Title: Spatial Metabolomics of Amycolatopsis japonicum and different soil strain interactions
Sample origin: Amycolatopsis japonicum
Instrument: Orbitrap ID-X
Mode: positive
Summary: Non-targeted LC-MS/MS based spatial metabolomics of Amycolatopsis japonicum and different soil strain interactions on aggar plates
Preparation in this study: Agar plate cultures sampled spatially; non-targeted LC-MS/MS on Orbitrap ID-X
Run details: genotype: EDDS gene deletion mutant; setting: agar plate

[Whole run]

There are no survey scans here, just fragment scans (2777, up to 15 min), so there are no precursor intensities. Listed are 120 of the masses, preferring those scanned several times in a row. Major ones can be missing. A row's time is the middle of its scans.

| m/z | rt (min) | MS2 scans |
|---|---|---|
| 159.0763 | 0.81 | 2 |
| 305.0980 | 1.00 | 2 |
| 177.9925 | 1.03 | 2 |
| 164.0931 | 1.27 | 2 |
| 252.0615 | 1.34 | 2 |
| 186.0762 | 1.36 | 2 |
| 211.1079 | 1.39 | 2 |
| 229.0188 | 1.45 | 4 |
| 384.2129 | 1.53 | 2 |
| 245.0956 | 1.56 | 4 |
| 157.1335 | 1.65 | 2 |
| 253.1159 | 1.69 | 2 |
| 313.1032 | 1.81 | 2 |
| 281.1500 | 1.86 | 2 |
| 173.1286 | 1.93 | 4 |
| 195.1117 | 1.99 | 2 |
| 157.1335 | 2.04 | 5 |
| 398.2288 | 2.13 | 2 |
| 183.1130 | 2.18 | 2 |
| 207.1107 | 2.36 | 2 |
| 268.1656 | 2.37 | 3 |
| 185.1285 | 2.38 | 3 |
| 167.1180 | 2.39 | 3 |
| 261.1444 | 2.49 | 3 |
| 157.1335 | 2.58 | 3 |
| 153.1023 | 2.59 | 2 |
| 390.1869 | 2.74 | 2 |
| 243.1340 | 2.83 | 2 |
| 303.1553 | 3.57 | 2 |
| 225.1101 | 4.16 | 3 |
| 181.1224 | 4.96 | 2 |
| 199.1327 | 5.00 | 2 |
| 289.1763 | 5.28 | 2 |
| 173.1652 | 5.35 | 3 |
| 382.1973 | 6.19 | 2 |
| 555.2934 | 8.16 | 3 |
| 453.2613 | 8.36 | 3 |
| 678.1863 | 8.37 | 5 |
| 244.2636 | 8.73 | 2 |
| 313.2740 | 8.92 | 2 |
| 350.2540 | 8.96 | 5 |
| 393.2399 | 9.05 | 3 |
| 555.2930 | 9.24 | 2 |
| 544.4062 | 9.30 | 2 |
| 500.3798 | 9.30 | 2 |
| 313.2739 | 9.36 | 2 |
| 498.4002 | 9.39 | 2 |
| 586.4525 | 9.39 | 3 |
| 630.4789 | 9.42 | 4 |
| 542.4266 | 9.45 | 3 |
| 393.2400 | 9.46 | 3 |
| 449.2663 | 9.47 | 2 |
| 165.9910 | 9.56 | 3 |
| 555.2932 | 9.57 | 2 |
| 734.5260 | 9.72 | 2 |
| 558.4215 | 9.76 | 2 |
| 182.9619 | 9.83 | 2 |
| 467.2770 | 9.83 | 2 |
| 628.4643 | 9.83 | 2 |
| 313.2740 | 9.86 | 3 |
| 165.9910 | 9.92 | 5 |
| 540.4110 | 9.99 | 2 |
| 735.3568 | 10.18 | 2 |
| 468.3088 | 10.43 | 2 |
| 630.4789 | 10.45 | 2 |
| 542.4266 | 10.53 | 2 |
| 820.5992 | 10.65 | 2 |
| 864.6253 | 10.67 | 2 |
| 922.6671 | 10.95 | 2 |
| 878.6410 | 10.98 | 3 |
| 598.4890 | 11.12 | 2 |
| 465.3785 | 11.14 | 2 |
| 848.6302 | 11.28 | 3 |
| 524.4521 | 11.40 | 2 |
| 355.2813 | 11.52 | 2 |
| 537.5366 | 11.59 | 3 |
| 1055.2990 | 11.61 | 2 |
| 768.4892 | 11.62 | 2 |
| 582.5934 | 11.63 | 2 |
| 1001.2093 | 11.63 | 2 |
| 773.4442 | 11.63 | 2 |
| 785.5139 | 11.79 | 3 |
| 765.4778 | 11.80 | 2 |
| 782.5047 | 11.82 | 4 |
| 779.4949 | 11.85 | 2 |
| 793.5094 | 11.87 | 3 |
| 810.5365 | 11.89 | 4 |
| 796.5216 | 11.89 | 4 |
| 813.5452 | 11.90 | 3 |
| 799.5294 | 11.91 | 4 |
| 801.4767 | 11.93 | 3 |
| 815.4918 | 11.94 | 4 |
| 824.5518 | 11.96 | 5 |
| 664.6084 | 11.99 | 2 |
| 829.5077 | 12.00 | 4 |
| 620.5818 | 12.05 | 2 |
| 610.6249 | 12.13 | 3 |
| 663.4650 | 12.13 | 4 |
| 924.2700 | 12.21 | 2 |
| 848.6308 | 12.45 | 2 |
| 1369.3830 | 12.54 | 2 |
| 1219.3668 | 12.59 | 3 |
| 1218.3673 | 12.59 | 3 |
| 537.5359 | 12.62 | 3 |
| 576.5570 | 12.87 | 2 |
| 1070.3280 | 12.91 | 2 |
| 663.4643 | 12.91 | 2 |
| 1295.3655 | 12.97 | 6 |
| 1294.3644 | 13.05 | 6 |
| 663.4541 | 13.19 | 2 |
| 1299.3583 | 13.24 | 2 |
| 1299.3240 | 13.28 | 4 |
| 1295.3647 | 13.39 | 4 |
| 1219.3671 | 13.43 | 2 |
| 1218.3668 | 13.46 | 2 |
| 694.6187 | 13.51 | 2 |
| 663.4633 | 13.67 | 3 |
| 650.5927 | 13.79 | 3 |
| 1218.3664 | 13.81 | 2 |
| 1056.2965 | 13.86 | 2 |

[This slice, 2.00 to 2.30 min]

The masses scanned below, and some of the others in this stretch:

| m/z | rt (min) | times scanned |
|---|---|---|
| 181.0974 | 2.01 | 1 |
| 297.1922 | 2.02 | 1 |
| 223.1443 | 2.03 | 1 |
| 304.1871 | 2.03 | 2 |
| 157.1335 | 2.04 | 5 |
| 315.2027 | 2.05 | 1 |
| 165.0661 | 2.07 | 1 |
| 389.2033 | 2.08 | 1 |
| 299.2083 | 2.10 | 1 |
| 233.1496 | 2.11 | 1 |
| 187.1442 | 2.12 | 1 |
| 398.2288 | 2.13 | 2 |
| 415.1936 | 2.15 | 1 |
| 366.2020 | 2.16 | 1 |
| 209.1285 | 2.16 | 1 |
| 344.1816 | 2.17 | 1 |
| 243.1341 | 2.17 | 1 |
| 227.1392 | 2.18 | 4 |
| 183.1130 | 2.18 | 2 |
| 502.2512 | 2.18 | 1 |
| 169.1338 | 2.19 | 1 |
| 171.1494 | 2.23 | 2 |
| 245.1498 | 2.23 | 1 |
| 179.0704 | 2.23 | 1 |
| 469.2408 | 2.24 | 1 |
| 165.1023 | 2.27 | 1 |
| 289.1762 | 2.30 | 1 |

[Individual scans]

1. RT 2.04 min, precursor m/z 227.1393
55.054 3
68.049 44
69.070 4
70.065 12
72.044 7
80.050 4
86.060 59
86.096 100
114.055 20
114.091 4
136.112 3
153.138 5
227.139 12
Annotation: Formula C11H18N2O3, ion [M+H]+. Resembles cyclo(L-Leu-L-4-Hyp) (CC(C)CC1NC(=O)C2CC(O)CN2C1=O) but not peak for peak; possibly an isomer.
Peak assignments:
227.139 C11H19N2O3+ precursor
153.138 C9H17N2+ (loss of C2H2O3)
136.112 C9H14N+ (loss of C2H5NO3)
114.091 C6H12NO+
114.055 C5H8NO2+
86.096 C5H12N+
86.060 C4H8NO+
80.050 C5H6N+
72.044 C3H6NO+
70.065 C4H8N+
69.070 C5H9+
68.049 C4H6N+

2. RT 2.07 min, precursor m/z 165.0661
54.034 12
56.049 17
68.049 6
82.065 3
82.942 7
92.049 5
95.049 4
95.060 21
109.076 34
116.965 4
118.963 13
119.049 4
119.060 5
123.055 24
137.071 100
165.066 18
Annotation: Composition C8H9N2O2+; not identified further. (p = 1.00).
Peak assignments:
165.066 C8H9N2O2+ precursor
137.071 C7H9N2O+ (loss of CO)
123.055 C6H7N2O+ (loss of C2H2O)
119.060 C7H7N2+ (loss of CH2O2)
109.076 C6H9N2+ (loss of C2O2)
95.060 C5H7N2+ (loss of C3H2O2)
95.049 C6H7O+ (loss of C2H2N2O)
92.049 C6H6N+ (loss of C2H3NO2)
68.049 C4H6N+ (loss of C4H3NO2)
56.049 C3H6N+
54.034 C3H4N+

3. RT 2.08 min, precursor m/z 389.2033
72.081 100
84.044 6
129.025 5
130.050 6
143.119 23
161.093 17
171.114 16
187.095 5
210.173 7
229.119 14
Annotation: Ion C16H29N4O7+, likely [M+H]+ of C16H28N4O7; structure open. (p = 0.98). Class: Carboxylic acids and derivatives.
Peak assignments:
187.095 C9H15O4+
130.050 C5H8NO3+
84.044 C4H6NO+
72.081 C4H10N+

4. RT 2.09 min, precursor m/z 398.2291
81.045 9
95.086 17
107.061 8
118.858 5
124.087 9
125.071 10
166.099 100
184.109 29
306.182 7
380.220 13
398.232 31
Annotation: Ion C19H32N3O6+, likely [M+H]+ of C19H31N3O6; structure open. (p = 0.98).
Peak assignments:
398.232 C19H32N3O6+ precursor
166.099 C10H14O2+•
125.071 C6H9N2O+
124.087 C6H10N3+
107.061 C6H7N2+
95.086 C7H11+
81.045 C4H5N2+

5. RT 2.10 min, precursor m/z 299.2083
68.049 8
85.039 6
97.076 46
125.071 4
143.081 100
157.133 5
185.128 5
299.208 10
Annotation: Formula candidates: C14H27N4O3+ 0.51. If right, neutral C14H26N4O3, [M+H]+. Assuming C14H27N4O3+: fragment formulas: 185.128 C9H17N2O2+, 157.133 C8H17N2O+, 143.081 C6H11N2O2+, 125.071 C6H9N2O+, 97.076 C5H9N2+, 85.039 C3H5N2O+, 68.049 C4H6N+. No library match.

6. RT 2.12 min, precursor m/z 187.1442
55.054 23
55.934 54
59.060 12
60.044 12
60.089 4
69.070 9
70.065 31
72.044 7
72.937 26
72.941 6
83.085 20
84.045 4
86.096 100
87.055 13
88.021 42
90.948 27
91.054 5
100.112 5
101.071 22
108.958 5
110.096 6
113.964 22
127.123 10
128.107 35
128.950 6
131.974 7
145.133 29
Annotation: Composition C9H19N2O2+; not identified further. May be an in-source fragment. (p = 0.99).
Peak assignments:
145.133 C7H17N2O+ (loss of C2H2O)
128.107 C7H14NO+ (loss of C2H5NO)
127.123 C7H15N2+ (loss of C2H4O2)
110.096 C7H12N+ (loss of C2H7NO2)
101.071 C4H9N2O+ (loss of C5H10O)
100.112 C6H14N+ (loss of C3H5NO2)
91.054 C7H7+
87.055 C3H7N2O+
86.096 C5H12N+
83.085 C6H11+
72.044 C3H6NO+
70.065 C4H8N+
69.070 C5H9+
60.044 C2H6NO+
59.060 C2H7N2+
55.054 C4H7+

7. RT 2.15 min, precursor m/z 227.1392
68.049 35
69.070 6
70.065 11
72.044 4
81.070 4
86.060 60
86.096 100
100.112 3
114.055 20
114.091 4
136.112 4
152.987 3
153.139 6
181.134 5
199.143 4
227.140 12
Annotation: C11H18N2O3, [M+H]+: cyclo(L-Leu-L-4-Hyp) or an isomer (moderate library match). CC(C)CC1NC(=O)C2CC(O)CN2C1=O.
Peak assignments:
227.140 C11H19N2O3+ precursor
199.143 C10H19N2O2+ (loss of CO)
181.134 C10H17N2O+ (loss of CH2O2)
153.139 C9H17N2+ (loss of C2H2O3)
136.112 C9H14N+ (loss of C2H5NO3)
114.091 C6H12NO+
114.055 C5H8NO2+
86.096 C5H12N+
86.060 C4H8NO+
68.049 C4H6N+

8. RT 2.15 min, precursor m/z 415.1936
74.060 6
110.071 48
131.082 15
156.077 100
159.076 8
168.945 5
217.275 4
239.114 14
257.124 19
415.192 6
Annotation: Ion C16H27N6O7+, likely [M+H]+ of C16H26N6O7; structure open. (p = 0.99). Class: Polypeptides.
Chance of each structure for C16H26N6O7 [M+H]+:
CC(NC(=O)C(N)CO)C(=O)NC(C(=O)NC(Cc1cnc[nH]1)C(=O)O)C(C)O (in silico) (16%)
none of these (84%)
Peak assignments:
415.192 C16H27N6O7+ precursor
257.124 C10H17N4O4+
239.114 C10H15N4O3+
159.076 C6H11N2O3+
156.077 C6H10N3O2+
131.082 C5H11N2O2+
110.071 C5H8N3+
74.060 C3H8NO+

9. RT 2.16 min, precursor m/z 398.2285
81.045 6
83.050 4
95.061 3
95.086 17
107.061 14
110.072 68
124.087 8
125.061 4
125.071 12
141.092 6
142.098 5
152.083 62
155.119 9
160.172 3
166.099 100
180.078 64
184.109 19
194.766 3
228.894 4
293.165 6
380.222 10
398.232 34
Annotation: Ion C19H32N3O6+, likely [M+H]+ of C19H31N3O6; structure open. (p = 0.96).
Peak assignments:
398.232 C19H32N3O6+ precursor
180.078 C10H12O3+•
166.099 C10H14O2+•
152.083 C9H12O2+•
142.098 C6H12N3O+
141.092 C8H13O2+
125.071 C6H9N2O+
124.087 C6H10N3+
110.072 C5H8N3+
107.061 C6H7N2+
95.086 C7H11+
81.045 C4H5N2+

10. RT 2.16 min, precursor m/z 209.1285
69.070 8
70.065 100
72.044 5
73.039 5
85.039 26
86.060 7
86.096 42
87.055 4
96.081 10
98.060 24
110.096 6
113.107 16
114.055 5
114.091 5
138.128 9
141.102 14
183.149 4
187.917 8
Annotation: Composition C11H17N2O2+; not identified further. (p = 0.99).
Peak assignments:
141.102 C7H13N2O+ (loss of C4H4O)
138.128 C9H16N+ (loss of C2HNO2)
114.091 C6H12NO+ (loss of C5H5NO)
114.055 C5H8NO2+ (loss of C6H9N)
113.107 C6H13N2+ (loss of C5H4O2)
110.096 C7H12N+ (loss of C4H5NO2)
98.060 C5H8NO+
96.081 C6H10N+
87.055 C3H7N2O+
86.096 C5H12N+
86.060 C4H8NO+
85.039 C3H5N2O+
73.039 C2H5N2O+
72.044 C3H6NO+
70.065 C4H8N+
69.070 C5H9+

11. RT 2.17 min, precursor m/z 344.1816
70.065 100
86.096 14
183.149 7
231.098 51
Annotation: Ion C15H26N3O6+, likely [M+H]+ of C15H25N3O6; structure open. (p = 1.00).
Chance of each structure for C15H25N3O6 [M+H]+:
Leu-Pro-Asp, CC(C)CC(N)C(=O)N1CCCC1C(=O)NC(CC(=O)O)C(=O)O (28%)
Ile-Pro-Asp, CCC(C)C(N)C(=O)N1CCCC1C(=O)NC(CC(=O)O)C(=O)O (9%)
none of these (63%)
Peak assignments:
231.098 C9H15N2O5+
183.149 C10H19N2O+
86.096 C5H12N+
70.065 C4H8N+

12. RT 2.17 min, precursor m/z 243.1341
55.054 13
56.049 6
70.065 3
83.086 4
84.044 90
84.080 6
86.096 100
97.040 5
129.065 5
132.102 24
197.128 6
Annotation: Composition C11H19N2O4+; not identified further. (p = 1.00). Class: Carboxylic acids and derivatives.
Peak assignments:
197.128 C10H17N2O2+ (loss of CH2O2)
132.102 C6H14NO2+
129.065 C5H9N2O2+
97.040 C4H5N2O+
86.096 C5H12N+
84.080 C5H10N+
84.044 C4H6NO+
56.049 C3H6N+
55.054 C4H7+

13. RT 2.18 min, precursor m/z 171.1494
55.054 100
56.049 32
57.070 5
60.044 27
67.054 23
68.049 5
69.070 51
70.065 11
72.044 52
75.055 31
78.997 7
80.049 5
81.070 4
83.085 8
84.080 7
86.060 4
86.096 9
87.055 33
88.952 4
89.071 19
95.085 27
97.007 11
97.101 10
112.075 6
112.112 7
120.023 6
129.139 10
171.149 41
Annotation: Ion C9H19N2O+, likely [M+H]+ of C9H18N2O; structure open. (p = 0.88).
Peak assignments:
171.149 C9H19N2O+ precursor
129.139 C7H17N2+ (loss of C2H2O)
112.112 C7H14N+ (loss of C2H5NO)
112.075 C6H10NO+ (loss of C3H9N)
97.101 C7H13+ (loss of C2H6N2O)
95.085 C7H11+ (loss of C2H8N2O)
89.071 C3H9N2O+ (loss of C6H10)
87.055 C3H7N2O+ (loss of C6H12)
86.096 C5H12N+ (loss of C4H7NO)
84.080 C5H10N+ (loss of C4H9NO)
83.085 C6H11+ (loss of C3H8N2O)
81.070 C6H9+ (loss of C3H10N2O)
80.049 C5H6N+
75.055 C2H7N2O+ (loss of C7H12)
72.044 C3H6NO+ (loss of C6H13N)
70.065 C4H8N+
69.070 C5H9+
68.049 C4H6N+
67.054 C5H7+
60.044 C2H6NO+
57.070 C4H9+
56.049 C3H6N+
55.054 C4H7+

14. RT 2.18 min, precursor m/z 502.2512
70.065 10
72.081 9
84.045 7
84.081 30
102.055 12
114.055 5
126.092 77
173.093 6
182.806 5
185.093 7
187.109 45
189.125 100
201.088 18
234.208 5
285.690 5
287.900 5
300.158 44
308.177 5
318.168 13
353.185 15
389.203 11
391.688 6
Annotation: Composition C21H36N5O9+; not identified further. This scan alone may not settle the call.

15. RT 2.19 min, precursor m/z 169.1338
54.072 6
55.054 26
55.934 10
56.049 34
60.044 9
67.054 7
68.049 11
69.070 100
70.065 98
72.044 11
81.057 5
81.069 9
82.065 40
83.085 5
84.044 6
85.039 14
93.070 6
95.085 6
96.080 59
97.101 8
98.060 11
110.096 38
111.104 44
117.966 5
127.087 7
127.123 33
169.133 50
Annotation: Composition C9H17N2O+; not identified further. (p = 0.96).
Peak assignments:
169.133 C9H17N2O+ precursor
127.123 C7H15N2+ (loss of C2H2O)
127.087 C6H11N2O+ (loss of C3H6)
110.096 C7H12N+ (loss of C2H5NO)
98.060 C5H8NO+ (loss of C4H9N)
97.101 C7H13+ (loss of C2H4N2O)
96.080 C6H10N+ (loss of C3H7NO)
95.085 C7H11+ (loss of C2H6N2O)
93.070 C7H9+ (loss of C2H8N2O)
85.039 C3H5N2O+ (loss of C6H12)
84.044 C4H6NO+ (loss of C5H11N)
83.085 C6H11+ (loss of C3H6N2O)
82.065 C5H8N+ (loss of C4H9NO)
81.069 C6H9+ (loss of C3H8N2O)
72.044 C3H6NO+ (loss of C6H11N)
70.065 C4H8N+ (loss of C5H9NO)
69.070 C5H9+
68.049 C4H6N+
67.054 C5H7+
60.044 C2H6NO+
56.049 C3H6N+
55.054 C4H7+

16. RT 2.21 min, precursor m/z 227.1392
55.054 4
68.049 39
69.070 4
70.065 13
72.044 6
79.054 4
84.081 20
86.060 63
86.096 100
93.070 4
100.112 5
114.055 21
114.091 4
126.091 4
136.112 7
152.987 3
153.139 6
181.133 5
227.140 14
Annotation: Formula C11H18N2O3, ion [M+H]+. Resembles cyclo(L-Leu-L-4-Hyp) (C1(O)CC2C(=O)NC(CC(C)C)C(=O)N2C1) but not peak for peak; possibly an isomer.
Peak assignments:
227.140 C11H19N2O3+ precursor
181.133 C10H17N2O+ (loss of CH2O2)
153.139 C9H17N2+ (loss of C2H2O3)
136.112 C9H14N+ (loss of C2H5NO3)
114.091 C6H12NO+
114.055 C5H8NO2+
93.070 C7H9+
86.096 C5H12N+
86.060 C4H8NO+
72.044 C3H6NO+
70.065 C4H8N+
69.070 C5H9+
68.049 C4H6N+

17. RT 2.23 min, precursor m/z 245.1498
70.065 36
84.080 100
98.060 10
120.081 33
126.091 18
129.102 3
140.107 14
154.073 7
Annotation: Ion C11H21N2O4+, likely [M+H]+ of C11H20N2O4; structure open. (p = 0.70). Class: Carboxylic acids and derivatives.
Chance of each structure for C11H20N2O4 [M+H]+:
2-acetamido-6-(propanoylamino)hexanoic acid, CCC(=O)NCCCCC(NC(C)=O)C(=O)O (in silico) (12%)
CCC(=O)NC(CCCCNC(C)=O)C(=O)O (in silico) (11%)
none of these (77%)
Peak assignments:
140.107 C8H14NO+
126.091 C7H12NO+
120.081 C8H10N+
98.060 C5H8NO+
84.080 C5H10N+
70.065 C4H8N+

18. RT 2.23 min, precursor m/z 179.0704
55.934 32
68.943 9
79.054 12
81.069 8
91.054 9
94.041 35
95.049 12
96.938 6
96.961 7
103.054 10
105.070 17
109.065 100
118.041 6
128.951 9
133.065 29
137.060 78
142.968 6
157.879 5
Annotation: Ion C10H11O3+, likely [M+H]+ of C10H10O3; structure open. (p = 0.86).
Peak assignments:
137.060 C8H9O2+ (loss of C2H2O)
133.065 C9H9O+ (loss of CH2O2)
109.065 C7H9O+ (loss of C3H2O2)
105.070 C8H9+ (loss of C2H2O3)
103.054 C8H7+ (loss of C2H4O3)
95.049 C6H7O+ (loss of C4H4O2)
94.041 C6H6O+•
91.054 C7H7+ (loss of C3H4O3)
81.069 C6H9+ (loss of C4H2O3)
79.054 C6H7+

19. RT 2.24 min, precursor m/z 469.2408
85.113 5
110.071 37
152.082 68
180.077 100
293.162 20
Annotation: Ion C20H33N6O7+, likely [M+H]+ of C20H32N6O7; structure open. (p = 0.99). Class: Polypeptides.
Chance of each structure for C20H32N6O7 [M+H]+:
CC(=O)NC(Cc1cnc[nH]1)C(=O)NC(CC(C)C)C(=O)NC(CO)C(=O)NC(C)C(=O)O (in silico) (12%)
none of these (88%)
Peak assignments:
180.077 C8H10N3O2+
152.082 C7H10N3O+
110.071 C5H8N3+

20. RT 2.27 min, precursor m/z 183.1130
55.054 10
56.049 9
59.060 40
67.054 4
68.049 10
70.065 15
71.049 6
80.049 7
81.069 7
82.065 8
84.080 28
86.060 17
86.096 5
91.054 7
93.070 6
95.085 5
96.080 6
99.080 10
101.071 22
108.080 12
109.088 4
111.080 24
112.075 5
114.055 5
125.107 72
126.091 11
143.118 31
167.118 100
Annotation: Ion C9H15N2O2+, likely [M+H]+ of C9H14N2O2; structure open. (p = 0.78).
Peak assignments:
126.091 C7H12NO+ (loss of C2H3NO)
125.107 C7H13N2+ (loss of C2H2O2)
114.055 C5H8NO2+ (loss of C4H7N)
112.075 C6H10NO+ (loss of C3H5NO)
111.080 C7H11O+ (loss of C2H4N2O)
108.080 C7H10N+ (loss of C2H5NO2)
101.071 C4H9N2O+ (loss of C5H6O)
99.080 C6H11O+ (loss of C3H4N2O)
96.080 C6H10N+ (loss of C3H5NO2)
95.085 C7H11+ (loss of C2H4N2O2)
93.070 C7H9+ (loss of C2H6N2O2)
91.054 C7H7+ (loss of C2H8N2O2)
86.096 C5H12N+ (loss of C4H3NO2)
86.060 C4H8NO+ (loss of C5H7NO)
84.080 C5H10N+ (loss of C4H5NO2)
82.065 C5H8N+
81.069 C6H9+
80.049 C5H6N+
71.049 C4H7O+
70.065 C4H8N+
68.049 C4H6N+
67.054 C5H7+
59.060 C2H7N2+
56.049 C3H6N+
55.054 C4H7+

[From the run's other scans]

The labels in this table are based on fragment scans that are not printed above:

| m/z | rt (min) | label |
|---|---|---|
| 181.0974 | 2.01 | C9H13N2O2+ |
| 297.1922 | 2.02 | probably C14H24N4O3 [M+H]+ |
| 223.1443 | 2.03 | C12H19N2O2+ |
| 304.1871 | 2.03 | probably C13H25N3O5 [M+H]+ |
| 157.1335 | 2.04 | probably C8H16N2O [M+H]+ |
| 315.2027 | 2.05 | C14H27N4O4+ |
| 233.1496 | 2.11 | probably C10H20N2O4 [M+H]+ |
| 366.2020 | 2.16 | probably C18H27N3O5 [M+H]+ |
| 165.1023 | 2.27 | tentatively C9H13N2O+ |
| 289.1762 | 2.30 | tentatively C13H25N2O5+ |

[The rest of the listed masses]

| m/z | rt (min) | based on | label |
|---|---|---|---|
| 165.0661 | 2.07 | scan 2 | C8H9N2O2+ |
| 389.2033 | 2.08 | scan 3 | probably C16H28N4O7 [M+H]+ |
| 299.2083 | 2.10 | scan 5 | unlabelled |
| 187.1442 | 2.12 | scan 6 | C9H19N2O2+ |
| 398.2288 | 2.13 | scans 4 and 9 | probably C19H31N3O6 [M+H]+ |
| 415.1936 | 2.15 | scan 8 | probably C16H26N6O7 [M+H]+ |
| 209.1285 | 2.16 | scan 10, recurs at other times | C11H17N2O2+ (perhaps background, or a peak's tail) |
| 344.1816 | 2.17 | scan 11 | probably C15H25N3O6 [M+H]+ |
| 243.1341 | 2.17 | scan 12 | C11H19N2O4+ |
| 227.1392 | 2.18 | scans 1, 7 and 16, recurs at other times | tentatively cyclo(L-Leu-L-4-Hyp) or an isomer, C11H18N2O3 [M+H]+ (perhaps background, or a peak's tail) |
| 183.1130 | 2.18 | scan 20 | probably C9H14N2O2 [M+H]+ |
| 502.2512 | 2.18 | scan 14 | probably C21H36N5O9+ |
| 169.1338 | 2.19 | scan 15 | C9H17N2O+ |
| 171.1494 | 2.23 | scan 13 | probably C9H18N2O [M+H]+ |
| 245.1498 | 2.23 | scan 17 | probably C11H20N2O4 [M+H]+ |
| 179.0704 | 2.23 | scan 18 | probably C10H10O3 [M+H]+ |
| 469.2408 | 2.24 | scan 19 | probably C20H32N6O7 [M+H]+ |